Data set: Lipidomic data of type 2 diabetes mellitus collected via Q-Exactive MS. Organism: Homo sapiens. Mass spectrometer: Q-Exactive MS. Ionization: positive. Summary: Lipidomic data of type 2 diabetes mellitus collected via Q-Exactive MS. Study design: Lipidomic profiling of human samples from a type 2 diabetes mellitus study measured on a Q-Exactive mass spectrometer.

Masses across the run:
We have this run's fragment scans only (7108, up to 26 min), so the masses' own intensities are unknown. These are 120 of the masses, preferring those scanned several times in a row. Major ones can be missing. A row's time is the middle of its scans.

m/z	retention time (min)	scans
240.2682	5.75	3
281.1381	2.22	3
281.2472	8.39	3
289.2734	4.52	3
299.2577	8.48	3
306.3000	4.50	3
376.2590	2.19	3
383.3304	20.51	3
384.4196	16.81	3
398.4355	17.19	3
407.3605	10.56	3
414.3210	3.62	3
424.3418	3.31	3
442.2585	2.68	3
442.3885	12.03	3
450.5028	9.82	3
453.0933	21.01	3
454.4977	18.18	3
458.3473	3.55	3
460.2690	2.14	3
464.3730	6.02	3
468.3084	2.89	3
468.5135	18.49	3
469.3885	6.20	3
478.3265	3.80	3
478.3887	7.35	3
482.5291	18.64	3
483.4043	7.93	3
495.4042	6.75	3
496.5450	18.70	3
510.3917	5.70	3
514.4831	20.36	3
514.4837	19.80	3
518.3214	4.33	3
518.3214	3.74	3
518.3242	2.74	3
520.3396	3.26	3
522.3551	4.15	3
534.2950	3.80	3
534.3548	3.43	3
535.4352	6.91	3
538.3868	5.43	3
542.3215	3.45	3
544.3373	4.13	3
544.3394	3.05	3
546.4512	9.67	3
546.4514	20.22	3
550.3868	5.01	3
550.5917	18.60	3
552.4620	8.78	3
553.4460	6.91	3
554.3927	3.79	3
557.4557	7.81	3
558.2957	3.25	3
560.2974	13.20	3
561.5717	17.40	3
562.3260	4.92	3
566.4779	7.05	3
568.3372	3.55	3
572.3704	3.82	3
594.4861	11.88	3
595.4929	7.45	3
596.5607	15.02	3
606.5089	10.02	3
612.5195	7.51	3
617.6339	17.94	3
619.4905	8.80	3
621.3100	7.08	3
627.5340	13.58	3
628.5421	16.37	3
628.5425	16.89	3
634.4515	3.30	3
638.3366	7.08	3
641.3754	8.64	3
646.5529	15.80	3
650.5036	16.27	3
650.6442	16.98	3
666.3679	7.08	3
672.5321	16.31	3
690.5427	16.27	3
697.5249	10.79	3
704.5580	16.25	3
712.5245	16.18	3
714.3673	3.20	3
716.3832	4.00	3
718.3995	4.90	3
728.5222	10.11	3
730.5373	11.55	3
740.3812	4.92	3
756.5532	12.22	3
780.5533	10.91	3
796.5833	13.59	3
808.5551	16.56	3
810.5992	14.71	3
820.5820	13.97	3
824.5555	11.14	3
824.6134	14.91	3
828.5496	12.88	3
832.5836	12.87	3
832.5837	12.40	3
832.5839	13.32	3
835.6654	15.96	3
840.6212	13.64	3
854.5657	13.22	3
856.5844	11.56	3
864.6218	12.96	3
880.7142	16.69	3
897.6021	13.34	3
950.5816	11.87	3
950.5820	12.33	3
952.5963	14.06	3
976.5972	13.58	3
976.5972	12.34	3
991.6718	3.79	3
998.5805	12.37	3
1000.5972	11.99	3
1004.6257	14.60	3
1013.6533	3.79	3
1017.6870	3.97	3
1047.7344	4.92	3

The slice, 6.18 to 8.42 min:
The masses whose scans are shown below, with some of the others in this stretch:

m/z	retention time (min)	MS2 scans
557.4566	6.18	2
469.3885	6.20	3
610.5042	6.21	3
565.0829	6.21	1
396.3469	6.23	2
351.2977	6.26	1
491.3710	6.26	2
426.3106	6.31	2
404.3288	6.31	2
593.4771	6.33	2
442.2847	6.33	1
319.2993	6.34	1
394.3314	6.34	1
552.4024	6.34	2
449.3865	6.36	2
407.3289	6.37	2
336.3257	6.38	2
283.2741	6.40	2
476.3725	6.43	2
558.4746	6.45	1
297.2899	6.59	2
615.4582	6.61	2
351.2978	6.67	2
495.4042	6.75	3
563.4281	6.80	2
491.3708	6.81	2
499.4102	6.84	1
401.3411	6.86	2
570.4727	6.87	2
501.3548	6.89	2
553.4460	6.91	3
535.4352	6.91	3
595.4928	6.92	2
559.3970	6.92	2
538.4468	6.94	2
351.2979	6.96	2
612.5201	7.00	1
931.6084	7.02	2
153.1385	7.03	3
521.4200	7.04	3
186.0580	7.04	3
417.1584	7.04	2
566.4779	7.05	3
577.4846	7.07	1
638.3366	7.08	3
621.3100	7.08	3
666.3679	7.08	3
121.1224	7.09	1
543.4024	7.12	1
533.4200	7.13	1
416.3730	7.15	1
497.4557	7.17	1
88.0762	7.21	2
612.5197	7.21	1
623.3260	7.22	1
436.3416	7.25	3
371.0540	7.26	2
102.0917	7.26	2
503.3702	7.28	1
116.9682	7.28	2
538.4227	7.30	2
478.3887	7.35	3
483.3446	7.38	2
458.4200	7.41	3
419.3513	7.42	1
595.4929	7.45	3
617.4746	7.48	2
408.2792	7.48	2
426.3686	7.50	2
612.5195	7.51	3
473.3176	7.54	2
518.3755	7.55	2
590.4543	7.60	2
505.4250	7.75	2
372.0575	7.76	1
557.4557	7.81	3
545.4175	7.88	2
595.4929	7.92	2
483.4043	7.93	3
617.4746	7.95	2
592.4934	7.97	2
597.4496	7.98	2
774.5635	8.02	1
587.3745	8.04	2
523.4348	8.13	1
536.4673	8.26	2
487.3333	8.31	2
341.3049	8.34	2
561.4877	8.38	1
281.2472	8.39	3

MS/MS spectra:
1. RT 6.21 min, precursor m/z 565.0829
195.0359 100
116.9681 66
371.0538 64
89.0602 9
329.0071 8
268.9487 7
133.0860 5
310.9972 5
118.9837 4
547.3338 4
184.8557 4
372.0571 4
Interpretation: Small ions: 133.0860 C6H13O3+, 89.0602 C4H9O2+. No formula scored well. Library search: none.

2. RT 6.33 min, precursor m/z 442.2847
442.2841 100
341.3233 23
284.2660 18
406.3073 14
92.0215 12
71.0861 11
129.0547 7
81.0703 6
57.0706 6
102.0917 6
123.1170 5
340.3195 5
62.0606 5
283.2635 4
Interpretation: Small ions: 129.0547 C6H9O3+, 123.1170 C9H15+, 102.0917 C5H12NO+, 81.0703 C6H9+, 71.0861 C5H11+, 62.0606 C2H8NO+. No formula scored well. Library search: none.

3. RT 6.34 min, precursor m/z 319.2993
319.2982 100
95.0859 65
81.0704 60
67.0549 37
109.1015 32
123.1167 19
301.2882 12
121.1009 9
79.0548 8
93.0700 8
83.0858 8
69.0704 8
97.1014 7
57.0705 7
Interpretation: Small ions: 123.1167 C9H15+, 109.1015 C8H13+, 97.1014 C7H13+, 95.0859 C7H11+, 93.0700 C7H9+, 83.0858 C6H11+, 81.0704 C6H9+, 79.0548 C6H7+, 69.0704 C5H9+, 57.0705 C4H9+. No formula scored well. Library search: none.

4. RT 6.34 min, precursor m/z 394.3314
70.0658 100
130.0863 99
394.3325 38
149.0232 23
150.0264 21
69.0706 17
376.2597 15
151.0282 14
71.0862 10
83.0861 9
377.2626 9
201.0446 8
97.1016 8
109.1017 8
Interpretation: Ion C24H44NO3+, likely [M+H]+ of C24H43NO3; structure open. Confidence 0.74. Likely class: Carboxylic acids and derivatives.
Peaks: m/z 394.3325 C24H44NO3+ precursor; m/z 130.0863 C6H12NO2+; m/z 109.1017 C8H13+; m/z 97.1016 C7H13+; m/z 83.0861 C6H11+; m/z 71.0862 C5H11+; m/z 70.0658 C4H8N+; m/z 69.0706 C5H9+

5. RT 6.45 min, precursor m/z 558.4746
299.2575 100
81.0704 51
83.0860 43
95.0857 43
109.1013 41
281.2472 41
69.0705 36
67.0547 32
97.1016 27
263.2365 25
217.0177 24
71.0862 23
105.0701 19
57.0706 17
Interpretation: Ion formula probably C32H64NO6+. Confidence 0.50.
Peaks: m/z 109.1013 C8H13+; m/z 105.0701 C8H9+; m/z 97.1016 C7H13+; m/z 95.0857 C7H11+; m/z 83.0860 C6H11+; m/z 81.0704 C6H9+; m/z 71.0862 C5H11+; m/z 69.0705 C5H9+; m/z 67.0547 C5H7+; m/z 57.0706 C4H9+

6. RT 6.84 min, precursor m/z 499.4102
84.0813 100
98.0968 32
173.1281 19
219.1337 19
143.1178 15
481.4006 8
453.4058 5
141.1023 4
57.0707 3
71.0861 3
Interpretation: C28H55N2O5+ fits the precursor's mass; [M+H]+ of C28H54N2O5. Structure not assigned.
Peaks: m/z 481.4006 C28H53N2O4+ (H2O lost); m/z 453.4058 C27H53N2O3+ (CH2O2 lost); m/z 219.1337 C9H19N2O4+; m/z 173.1281 C8H17N2O2+; m/z 143.1178 C7H15N2O+; m/z 141.1023 C7H13N2O+; m/z 98.0968 C6H12N+; m/z 84.0813 C5H10N+

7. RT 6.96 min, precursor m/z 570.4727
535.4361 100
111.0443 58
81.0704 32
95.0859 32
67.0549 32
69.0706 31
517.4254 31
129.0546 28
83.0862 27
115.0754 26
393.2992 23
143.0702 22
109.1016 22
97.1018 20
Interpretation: Candidate ion formulas, none certain: C33H64NO6+, score 0.80. Assuming C33H64NO6+: fragment formulas: 535.4361 C33H59O5+, 517.4254 C33H57O4+, 143.0702 C7H11O3+, 129.0546 C6H9O3+, 115.0754 C6H11O2+, 111.0443 C6H7O2+, 109.1016 C8H13+, 97.1018 C7H13+, 95.0859 C7H11+, 83.0862 C6H11+, 81.0704 C6H9+, 69.0706 C5H9+, 67.0549 C5H7+. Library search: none.

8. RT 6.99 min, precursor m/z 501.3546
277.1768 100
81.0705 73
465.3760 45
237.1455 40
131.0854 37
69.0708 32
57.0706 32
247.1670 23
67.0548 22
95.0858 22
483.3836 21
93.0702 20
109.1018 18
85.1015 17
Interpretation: Ion formula probably C29H50NaO5+. This ion alone may not settle the call. Confidence 0.53.
Peaks: m/z 247.1670 C14H24NaO2+; m/z 131.0854 C10H11+; m/z 109.1018 C8H13+; m/z 95.0858 C7H11+; m/z 93.0702 C7H9+; m/z 85.1015 C6H13+; m/z 81.0705 C6H9+; m/z 69.0708 C5H9+; m/z 67.0548 C5H7+; m/z 57.0706 C4H9+

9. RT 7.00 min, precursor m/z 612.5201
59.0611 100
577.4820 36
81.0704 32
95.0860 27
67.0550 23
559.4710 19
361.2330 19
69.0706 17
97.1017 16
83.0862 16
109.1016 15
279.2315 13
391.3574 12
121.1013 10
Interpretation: Ion formula probably C36H70NO6+.

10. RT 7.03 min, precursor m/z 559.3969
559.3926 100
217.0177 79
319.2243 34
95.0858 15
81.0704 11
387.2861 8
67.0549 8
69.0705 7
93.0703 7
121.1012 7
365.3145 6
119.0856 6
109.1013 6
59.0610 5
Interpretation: Small ions: 121.1012 C9H13+, 119.0856 C9H11+, 109.1013 C8H13+, 95.0858 C7H11+, 93.0703 C7H9+, 81.0704 C6H9+, 69.0705 C5H9+, 67.0549 C5H7+, 59.0610 C2H7N2+. No formula scored well. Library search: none.

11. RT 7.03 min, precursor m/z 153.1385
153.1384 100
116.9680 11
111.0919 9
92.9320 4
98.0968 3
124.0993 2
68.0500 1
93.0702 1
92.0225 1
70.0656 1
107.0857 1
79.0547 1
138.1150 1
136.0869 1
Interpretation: Composition C9H17N2+; not identified further. Confidence 0.99.
Peaks: m/z 153.1384 C9H17N2+ precursor; m/z 111.0919 C6H11N2+ (C3H6 lost); m/z 107.0857 C8H11+ (CH6N2 lost); m/z 98.0968 C6H12N+ (C3H5N lost); m/z 93.0702 C7H9+ (C2H8N2 lost); m/z 79.0547 C6H7+ (C3H10N2 lost); m/z 70.0656 C4H8N+ (C5H9N lost); m/z 68.0500 C4H6N+ (C5H11N lost)

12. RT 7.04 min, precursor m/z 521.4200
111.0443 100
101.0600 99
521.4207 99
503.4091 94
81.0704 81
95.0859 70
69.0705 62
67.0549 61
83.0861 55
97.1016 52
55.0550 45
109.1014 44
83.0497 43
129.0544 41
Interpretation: Ion formula probably C32H57O5+. This ion alone may not settle the call. Confidence 0.54.
Peaks: m/z 521.4207 C32H57O5+ precursor; m/z 129.0544 C6H9O3+; m/z 111.0443 C6H7O2+; m/z 109.1014 C8H13+; m/z 101.0600 C5H9O2+; m/z 97.1016 C7H13+; m/z 95.0859 C7H11+; m/z 83.0861 C6H11+; m/z 83.0497 C5H7O+; m/z 81.0704 C6H9+; m/z 69.0705 C5H9+; m/z 67.0549 C5H7+; m/z 55.0550 C4H7+

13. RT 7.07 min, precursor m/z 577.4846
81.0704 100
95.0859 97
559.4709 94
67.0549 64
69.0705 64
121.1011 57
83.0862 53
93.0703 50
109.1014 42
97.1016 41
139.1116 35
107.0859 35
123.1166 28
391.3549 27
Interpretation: Tentatively the lipid FA 36:3;O4 (C36H66O6, [M+H-H2O]+). Confidence 0.66.
Peaks: m/z 139.1116 C9H15O+; m/z 123.1166 C9H15+; m/z 121.1011 C9H13+; m/z 109.1014 C8H13+; m/z 107.0859 C8H11+; m/z 97.1016 C7H13+; m/z 95.0859 C7H11+; m/z 93.0703 C7H9+; m/z 83.0862 C6H11+; m/z 81.0704 C6H9+; m/z 69.0705 C5H9+; m/z 67.0549 C5H7+

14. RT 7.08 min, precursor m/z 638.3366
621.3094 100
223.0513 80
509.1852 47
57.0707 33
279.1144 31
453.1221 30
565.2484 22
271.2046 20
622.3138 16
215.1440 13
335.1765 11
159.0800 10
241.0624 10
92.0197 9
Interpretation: Composition C33H54NO7P2+; not identified further.

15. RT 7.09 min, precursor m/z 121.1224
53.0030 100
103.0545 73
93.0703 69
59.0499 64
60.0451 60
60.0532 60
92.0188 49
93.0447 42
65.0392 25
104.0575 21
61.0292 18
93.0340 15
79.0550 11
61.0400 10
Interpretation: No formula scored well. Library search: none.

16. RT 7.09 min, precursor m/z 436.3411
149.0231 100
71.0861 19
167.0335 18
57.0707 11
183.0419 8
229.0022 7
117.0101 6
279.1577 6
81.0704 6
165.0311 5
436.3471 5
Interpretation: Ion C26H46NO4+, likely [M+NH4]+ of C26H42O4; structure open. Confidence 0.89. Likely class: Benzene and substituted derivatives.
Chance of each structure for C26H42O4 [M+NH4]+: Dinonyl phthalate, CCCCCCCCCOC(=O)c1ccccc1C(=O)OCCCCCCCCC 0.11; Octyl decyl phthalate, CCCCCCCCCCOC(=O)c1ccccc1C(=O)OCCCCCCCC 0.05; 1-O-heptyl 2-O-undecyl benzene-1,2-dicarboxylate, CCCCCCCCCCCOC(=O)c1ccccc1C(=O)OCCCCCCC 0.04; bis(2-ethylheptyl) benzene-1,2-dicarboxylate, CCCCCC(CC)COC(=O)c1ccccc1C(=O)OCC(CC)CCCCC 0.03; other 0.77
Peaks: m/z 436.3471 C26H46NO4+ precursor; m/z 167.0335 C8H7O4+; m/z 149.0231 C8H5O3+; m/z 81.0704 C6H9+; m/z 71.0861 C5H11+; m/z 57.0707 C4H9+

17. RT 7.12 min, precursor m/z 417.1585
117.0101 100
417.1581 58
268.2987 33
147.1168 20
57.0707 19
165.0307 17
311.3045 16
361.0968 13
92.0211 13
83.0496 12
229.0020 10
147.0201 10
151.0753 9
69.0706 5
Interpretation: Ion C19H31O6P2+, likely [M+H]+ of C19H30O6P2; structure open. Confidence 0.74.
Chance of each structure for C19H30O6P2 [M+H]+: CC(C)(C)c1ccc(OP2OCC3(COP(O)OC3)CO2)c(C(C)(C)C)c1 0.42; CCCCOP1OCC2(CO1)COP(Oc1ccc(C(C)(C)C)cc1)OC2 (in silico) 0.03; other 0.55
Peaks: m/z 417.1581 C19H31O6P2+ precursor; m/z 361.0968 C15H23O6P2+ (C4H8 lost); m/z 151.0753 C9H11O2+; m/z 147.1168 C11H15+; m/z 147.0201 C5H8O3P+; m/z 83.0496 C5H7O+; m/z 69.0706 C5H9+; m/z 57.0707 C4H9+

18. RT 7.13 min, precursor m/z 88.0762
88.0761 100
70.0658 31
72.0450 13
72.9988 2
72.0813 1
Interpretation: Ion C4H10NO+, likely [M+H]+ of C4H9NO; structure open. Confidence 0.83.
Peaks: m/z 88.0761 C4H10NO+ precursor; m/z 72.0450 C3H6NO+ (CH4 lost); m/z 70.0658 C4H8N+ (H2O lost)

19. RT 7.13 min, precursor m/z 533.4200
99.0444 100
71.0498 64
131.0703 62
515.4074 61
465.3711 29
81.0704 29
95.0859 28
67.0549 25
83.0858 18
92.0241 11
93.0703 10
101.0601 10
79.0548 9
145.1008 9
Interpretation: Ion formula probably C33H57O5+. Confidence 0.70.
Peaks: m/z 145.1008 C11H13+; m/z 131.0703 C6H11O3+; m/z 101.0601 C5H9O2+; m/z 99.0444 C5H7O2+; m/z 95.0859 C7H11+; m/z 93.0703 C7H9+; m/z 83.0858 C6H11+; m/z 81.0704 C6H9+; m/z 79.0548 C6H7+; m/z 71.0498 C4H7O+; m/z 67.0549 C5H7+

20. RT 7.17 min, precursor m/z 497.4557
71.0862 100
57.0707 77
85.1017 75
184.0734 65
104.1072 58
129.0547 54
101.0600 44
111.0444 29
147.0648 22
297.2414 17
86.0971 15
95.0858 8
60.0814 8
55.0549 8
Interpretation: Small ions: 129.0547 C6H9O3+, 111.0444 C6H7O2+, 104.1072 C5H14NO+, 101.0600 C5H9O2+, 95.0858 C7H11+, 86.0971 C5H12N+, 85.1017 C6H13+, 71.0862 C5H11+. Often a marker: 104.1072 (choline); isomers are possible. No formula scored well. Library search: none.

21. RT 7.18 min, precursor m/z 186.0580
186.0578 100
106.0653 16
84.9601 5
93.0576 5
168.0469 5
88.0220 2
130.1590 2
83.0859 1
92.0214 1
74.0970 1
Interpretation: Ion formula probably C8H12NO2S+. Confidence 0.62.
Peaks: m/z 186.0578 C8H12NO2S+ precursor; m/z 106.0653 C7H8N+ (CH4O2S lost); m/z 93.0576 C6H7N+•; m/z 88.0220 C3H6NS+ (C5H6O2 lost); m/z 83.0859 C6H11+

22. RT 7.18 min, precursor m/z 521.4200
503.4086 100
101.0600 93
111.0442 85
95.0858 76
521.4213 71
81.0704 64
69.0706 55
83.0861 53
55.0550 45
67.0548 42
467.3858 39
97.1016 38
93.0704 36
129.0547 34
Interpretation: Ion formula probably C32H57O5+. This spectrum alone may not be enough to confirm it. Confidence 0.60.
Peaks: m/z 521.4213 C32H57O5+ precursor; m/z 129.0547 C6H9O3+; m/z 111.0442 C6H7O2+; m/z 101.0600 C5H9O2+; m/z 97.1016 C7H13+; m/z 95.0858 C7H11+; m/z 93.0704 C7H9+; m/z 83.0861 C6H11+; m/z 81.0704 C6H9+; m/z 69.0706 C5H9+; m/z 67.0548 C5H7+; m/z 55.0550 C4H7+

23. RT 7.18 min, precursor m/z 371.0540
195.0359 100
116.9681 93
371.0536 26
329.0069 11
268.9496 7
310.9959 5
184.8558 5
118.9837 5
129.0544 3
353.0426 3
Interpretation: Reads as metal adduct ion. Confidence 0.78.

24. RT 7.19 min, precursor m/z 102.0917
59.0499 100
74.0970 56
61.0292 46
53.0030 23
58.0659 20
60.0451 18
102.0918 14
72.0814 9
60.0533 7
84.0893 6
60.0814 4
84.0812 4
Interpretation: Ion formula probably C5H12NO+. Confidence 0.90.
Peaks: m/z 102.0918 C5H12NO+ precursor; m/z 74.0970 C4H12N+ (CO lost); m/z 72.0814 C4H10N+ (CH2O lost); m/z 60.0814 C3H10N+ (C2H2O lost); m/z 60.0451 C2H6NO+ (C3H6 lost); m/z 59.0499 C3H7O+ (C2H5N lost); m/z 58.0659 C3H8N+ (C2H4O lost)

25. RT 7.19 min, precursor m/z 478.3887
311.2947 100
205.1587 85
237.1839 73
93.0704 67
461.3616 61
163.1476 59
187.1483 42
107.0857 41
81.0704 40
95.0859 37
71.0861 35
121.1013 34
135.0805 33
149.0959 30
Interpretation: Ion formula probably C29H52NO4+. Confidence 0.52.
Peaks: m/z 311.2947 C20H39O2+; m/z 205.1587 C14H21O+; m/z 187.1483 C14H19+; m/z 163.1476 C12H19+; m/z 149.0959 C10H13O+; m/z 135.0805 C9H11O+; m/z 121.1013 C9H13+; m/z 107.0857 C8H11+; m/z 95.0859 C7H11+; m/z 93.0704 C7H9+; m/z 81.0704 C6H9+; m/z 71.0861 C5H11+

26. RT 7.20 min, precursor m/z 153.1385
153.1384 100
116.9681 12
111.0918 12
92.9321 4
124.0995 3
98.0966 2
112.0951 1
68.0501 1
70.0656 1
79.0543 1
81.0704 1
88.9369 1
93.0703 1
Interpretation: Composition C9H17N2+; not identified further.

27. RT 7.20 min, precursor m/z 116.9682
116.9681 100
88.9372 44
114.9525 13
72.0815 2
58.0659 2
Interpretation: Reads as inorganic or metal-containing ion. Confidence 0.80.

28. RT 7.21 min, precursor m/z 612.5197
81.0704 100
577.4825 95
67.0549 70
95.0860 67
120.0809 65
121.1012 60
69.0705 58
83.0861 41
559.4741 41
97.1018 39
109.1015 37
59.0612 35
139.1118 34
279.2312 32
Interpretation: Ion formula probably C36H70NO6+. Confidence 0.53.
Peaks: m/z 577.4825 C36H65O5+ (H2O + NH3 lost); m/z 559.4741 C36H63O4+ (2 H2O + NH3 lost); m/z 139.1118 C9H15O+; m/z 121.1012 C9H13+; m/z 109.1015 C8H13+; m/z 97.1018 C7H13+; m/z 95.0860 C7H11+; m/z 83.0861 C6H11+; m/z 81.0704 C6H9+; m/z 69.0705 C5H9+; m/z 67.0549 C5H7+

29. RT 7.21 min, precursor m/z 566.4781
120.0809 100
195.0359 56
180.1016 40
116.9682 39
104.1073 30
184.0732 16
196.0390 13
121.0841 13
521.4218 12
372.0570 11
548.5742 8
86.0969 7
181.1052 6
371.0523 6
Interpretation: Ion formula probably C34H64NO5+. This spectrum alone may not be enough to confirm it. Confidence 0.68.
Peaks: m/z 521.4218 C32H57O5+ (C2H7N lost); m/z 180.1016 C10H14NO2+; m/z 120.0809 C8H10N+; m/z 104.1073 C5H14NO+; m/z 86.0969 C5H12N+

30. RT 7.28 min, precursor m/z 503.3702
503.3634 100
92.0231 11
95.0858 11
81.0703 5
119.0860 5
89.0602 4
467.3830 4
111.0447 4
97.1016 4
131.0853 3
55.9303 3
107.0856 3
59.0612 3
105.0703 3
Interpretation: Small ions: 119.0860 C9H11+, 111.0447 C6H7O2+, 107.0856 C8H11+, 105.0703 C8H9+, 97.1016 C7H13+, 95.0858 C7H11+, 89.0602 C4H9O2+, 81.0703 C6H9+. Often a marker: 89.0602 (polyethylene glycol unit); isomers are possible. Candidate ion formulas, none certain: C29H52NaO5+, score 0.09. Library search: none.

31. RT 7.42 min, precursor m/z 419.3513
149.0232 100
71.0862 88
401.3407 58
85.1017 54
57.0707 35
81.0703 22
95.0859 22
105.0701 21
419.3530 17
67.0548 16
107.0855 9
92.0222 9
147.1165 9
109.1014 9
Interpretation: Ion C27H47O3+, likely [M+H]+ of C27H46O3; structure open. Confidence 0.75. Likely class: Steroids and steroid derivatives.
Chance of each structure for C27H46O3 [M+H]+: 7alpha,25-dihydroxycholesterol, CC(CCCC(C)(C)O)C1CCC2C3C(O)C=C4CC(O)CCC4(C)C3CCC12C 0.25; CC(C)CCCC(C)C1CCC2C3CC(=O)C4CC(O)C(O)CC4(C)C3CCC12C 0.08; CC(C)CCCC(C)C1CCC2C3CC4OC45C(O)C(O)CCC5(C)C3CCC12C 0.07; CC(C)CCCC(C)C1CCC2C3C(O)C=C4CC(O)C(O)CC4(C)C3CCC12C 0.06; CC(C)CCCC(C)C1CCC2C3CC(=O)C4C(O)C(O)CCC4(C)C3CCC12C 0.05; other 0.49
Peaks: m/z 419.3530 C27H47O3+ precursor; m/z 147.1165 C11H15+; m/z 109.1014 C8H13+; m/z 107.0855 C8H11+; m/z 105.0701 C8H9+; m/z 95.0859 C7H11+; m/z 85.1017 C6H13+; m/z 81.0703 C6H9+; m/z 71.0862 C5H11+; m/z 67.0548 C5H7+; m/z 57.0707 C4H9+

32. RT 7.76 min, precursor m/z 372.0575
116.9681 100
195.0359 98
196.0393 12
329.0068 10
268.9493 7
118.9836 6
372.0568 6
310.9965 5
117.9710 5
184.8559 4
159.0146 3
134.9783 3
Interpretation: Candidate ion formulas, none certain: C16H16FKN3O2S+, score 0.45. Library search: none.

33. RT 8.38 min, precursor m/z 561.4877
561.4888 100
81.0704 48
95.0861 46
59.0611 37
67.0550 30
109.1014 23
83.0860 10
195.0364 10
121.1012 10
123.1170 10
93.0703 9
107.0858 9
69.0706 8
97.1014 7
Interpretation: Composition C36H65O4+; not identified further. Confidence 1.00.
Chance of each structure for C36H66O5 [M+H-H2O]+: CCCCCCC(O)CC=CCCCCCCCC(=O)OC(=O)CCCCCCCC=CCC(O)CCCCCC 0.04; CCCCCC=CCC(CCCCCCCCC(=O)O)OC(CC=CCCCCC)CCCCCCCCC(=O)O 0.04; CCCCCCC(CC=CCCCCCCCC(=O)O)OC(CC=CCCCCCCCC(=O)O)CCCCCC 0.04; CCCCCCC(O)CC=CCCCCCCCC(=O)OC(CC=CCCCCCCCC(=O)O)CCCCCC 0.03; other 0.85
Peaks: m/z 561.4888 C36H65O4+ precursor; m/z 123.1170 C9H15+; m/z 121.1012 C9H13+; m/z 109.1014 C8H13+; m/z 107.0858 C8H11+; m/z 97.1014 C7H13+; m/z 95.0861 C7H11+; m/z 93.0703 C7H9+; m/z 83.0860 C6H11+; m/z 81.0704 C6H9+; m/z 69.0706 C5H9+; m/z 67.0550 C5H7+

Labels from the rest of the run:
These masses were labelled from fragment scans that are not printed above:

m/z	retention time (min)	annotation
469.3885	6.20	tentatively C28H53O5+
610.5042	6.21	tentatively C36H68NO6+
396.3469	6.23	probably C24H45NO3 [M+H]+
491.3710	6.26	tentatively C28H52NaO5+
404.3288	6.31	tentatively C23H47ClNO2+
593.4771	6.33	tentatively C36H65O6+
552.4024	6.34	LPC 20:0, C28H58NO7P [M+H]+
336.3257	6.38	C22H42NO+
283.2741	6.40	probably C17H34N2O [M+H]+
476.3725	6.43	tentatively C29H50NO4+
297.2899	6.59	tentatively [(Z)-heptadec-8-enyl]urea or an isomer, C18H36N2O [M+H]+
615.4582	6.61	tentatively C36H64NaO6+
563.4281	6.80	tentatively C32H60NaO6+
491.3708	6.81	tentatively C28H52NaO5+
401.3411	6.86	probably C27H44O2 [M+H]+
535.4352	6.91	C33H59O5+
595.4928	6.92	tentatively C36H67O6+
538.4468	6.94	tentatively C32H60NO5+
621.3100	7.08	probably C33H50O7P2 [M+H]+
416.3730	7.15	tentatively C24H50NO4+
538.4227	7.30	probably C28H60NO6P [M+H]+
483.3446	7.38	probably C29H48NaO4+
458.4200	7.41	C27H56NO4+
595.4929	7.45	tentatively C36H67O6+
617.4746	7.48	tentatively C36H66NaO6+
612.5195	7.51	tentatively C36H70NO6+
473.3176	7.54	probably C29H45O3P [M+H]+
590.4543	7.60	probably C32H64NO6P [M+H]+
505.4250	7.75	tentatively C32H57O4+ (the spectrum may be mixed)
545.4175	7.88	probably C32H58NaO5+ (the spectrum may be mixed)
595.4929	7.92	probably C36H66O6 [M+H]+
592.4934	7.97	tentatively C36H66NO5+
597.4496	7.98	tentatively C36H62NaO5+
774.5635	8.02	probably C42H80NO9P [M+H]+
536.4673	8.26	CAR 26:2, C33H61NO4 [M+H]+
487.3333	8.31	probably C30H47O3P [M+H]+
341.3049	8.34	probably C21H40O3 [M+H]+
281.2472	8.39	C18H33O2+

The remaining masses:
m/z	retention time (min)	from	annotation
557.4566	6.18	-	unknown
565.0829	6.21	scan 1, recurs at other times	unknown (perhaps background, or a peak's tail)
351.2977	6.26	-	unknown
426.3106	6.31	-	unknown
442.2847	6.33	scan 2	unknown
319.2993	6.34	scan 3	unknown
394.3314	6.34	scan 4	probably C24H43NO3 [M+H]+
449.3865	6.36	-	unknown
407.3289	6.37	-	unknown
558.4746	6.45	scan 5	tentatively C32H64NO6+
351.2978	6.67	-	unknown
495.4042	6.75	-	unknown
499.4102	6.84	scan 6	probably C28H54N2O5 [M+H]+
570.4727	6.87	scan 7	unknown
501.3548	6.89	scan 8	tentatively C29H50NaO5+
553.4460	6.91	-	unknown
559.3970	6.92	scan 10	unknown
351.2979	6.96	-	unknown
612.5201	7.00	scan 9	tentatively C36H70NO6+
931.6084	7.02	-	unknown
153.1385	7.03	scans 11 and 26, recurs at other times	C9H17N2+ (perhaps background, or a peak's tail)
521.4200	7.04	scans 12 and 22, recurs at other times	tentatively C32H57O5+ (perhaps background, or a peak's tail)
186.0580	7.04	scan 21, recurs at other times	tentatively C8H12NO2S+ (perhaps background, or a peak's tail)
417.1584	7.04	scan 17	probably C19H30O6P2 [M+H]+
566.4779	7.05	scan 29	tentatively C34H64NO5+
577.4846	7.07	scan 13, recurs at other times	tentatively FA 36:3;O4, C36H66O6 [M+H-H2O]+ (perhaps background, or a peak's tail)
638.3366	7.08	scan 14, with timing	probably [M+NH4]+ of the molecule that gives 621.3100 (C33H50O7P2)
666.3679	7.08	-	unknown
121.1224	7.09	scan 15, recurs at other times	unknown (perhaps background, or a peak's tail)
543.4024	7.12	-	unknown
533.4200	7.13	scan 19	tentatively C33H57O5+
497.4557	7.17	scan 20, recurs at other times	unknown (perhaps background, or a peak's tail)
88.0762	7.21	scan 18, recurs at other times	probably C4H9NO [M+H]+ (perhaps background, or a peak's tail)
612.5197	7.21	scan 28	tentatively C36H70NO6+
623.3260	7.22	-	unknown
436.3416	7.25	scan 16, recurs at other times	probably C26H42O4 [M+NH4]+ (perhaps background, or a peak's tail)
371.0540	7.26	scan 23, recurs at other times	probably a metal adduct ion (perhaps background, or a peak's tail)
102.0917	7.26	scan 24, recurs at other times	tentatively C5H12NO+ (perhaps background, or a peak's tail)
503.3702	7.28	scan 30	unknown
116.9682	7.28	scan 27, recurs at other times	probably an inorganic or metal-containing ion (perhaps background, or a peak's tail)
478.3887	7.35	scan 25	tentatively C29H52NO4+
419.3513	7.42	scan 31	probably C27H46O3 [M+H]+
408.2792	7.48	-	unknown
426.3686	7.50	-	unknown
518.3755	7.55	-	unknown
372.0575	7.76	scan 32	unknown
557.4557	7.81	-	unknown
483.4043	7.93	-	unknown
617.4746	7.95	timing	probably [M+Na]+ of the molecule that gives 595.4929 (C36H66O6)
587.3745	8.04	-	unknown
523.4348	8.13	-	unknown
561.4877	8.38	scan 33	C36H65O4+

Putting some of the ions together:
- At 7.08 min, 2 masses probably come from one molecule, C33H50O7P2: 621.3100 [M+H]+ and 638.3366 [M+NH4]+.
- At 7.92 min, 2 masses probably come from one molecule, C36H66O6: 595.4929 [M+H]+ and 617.4746 [M+Na]+.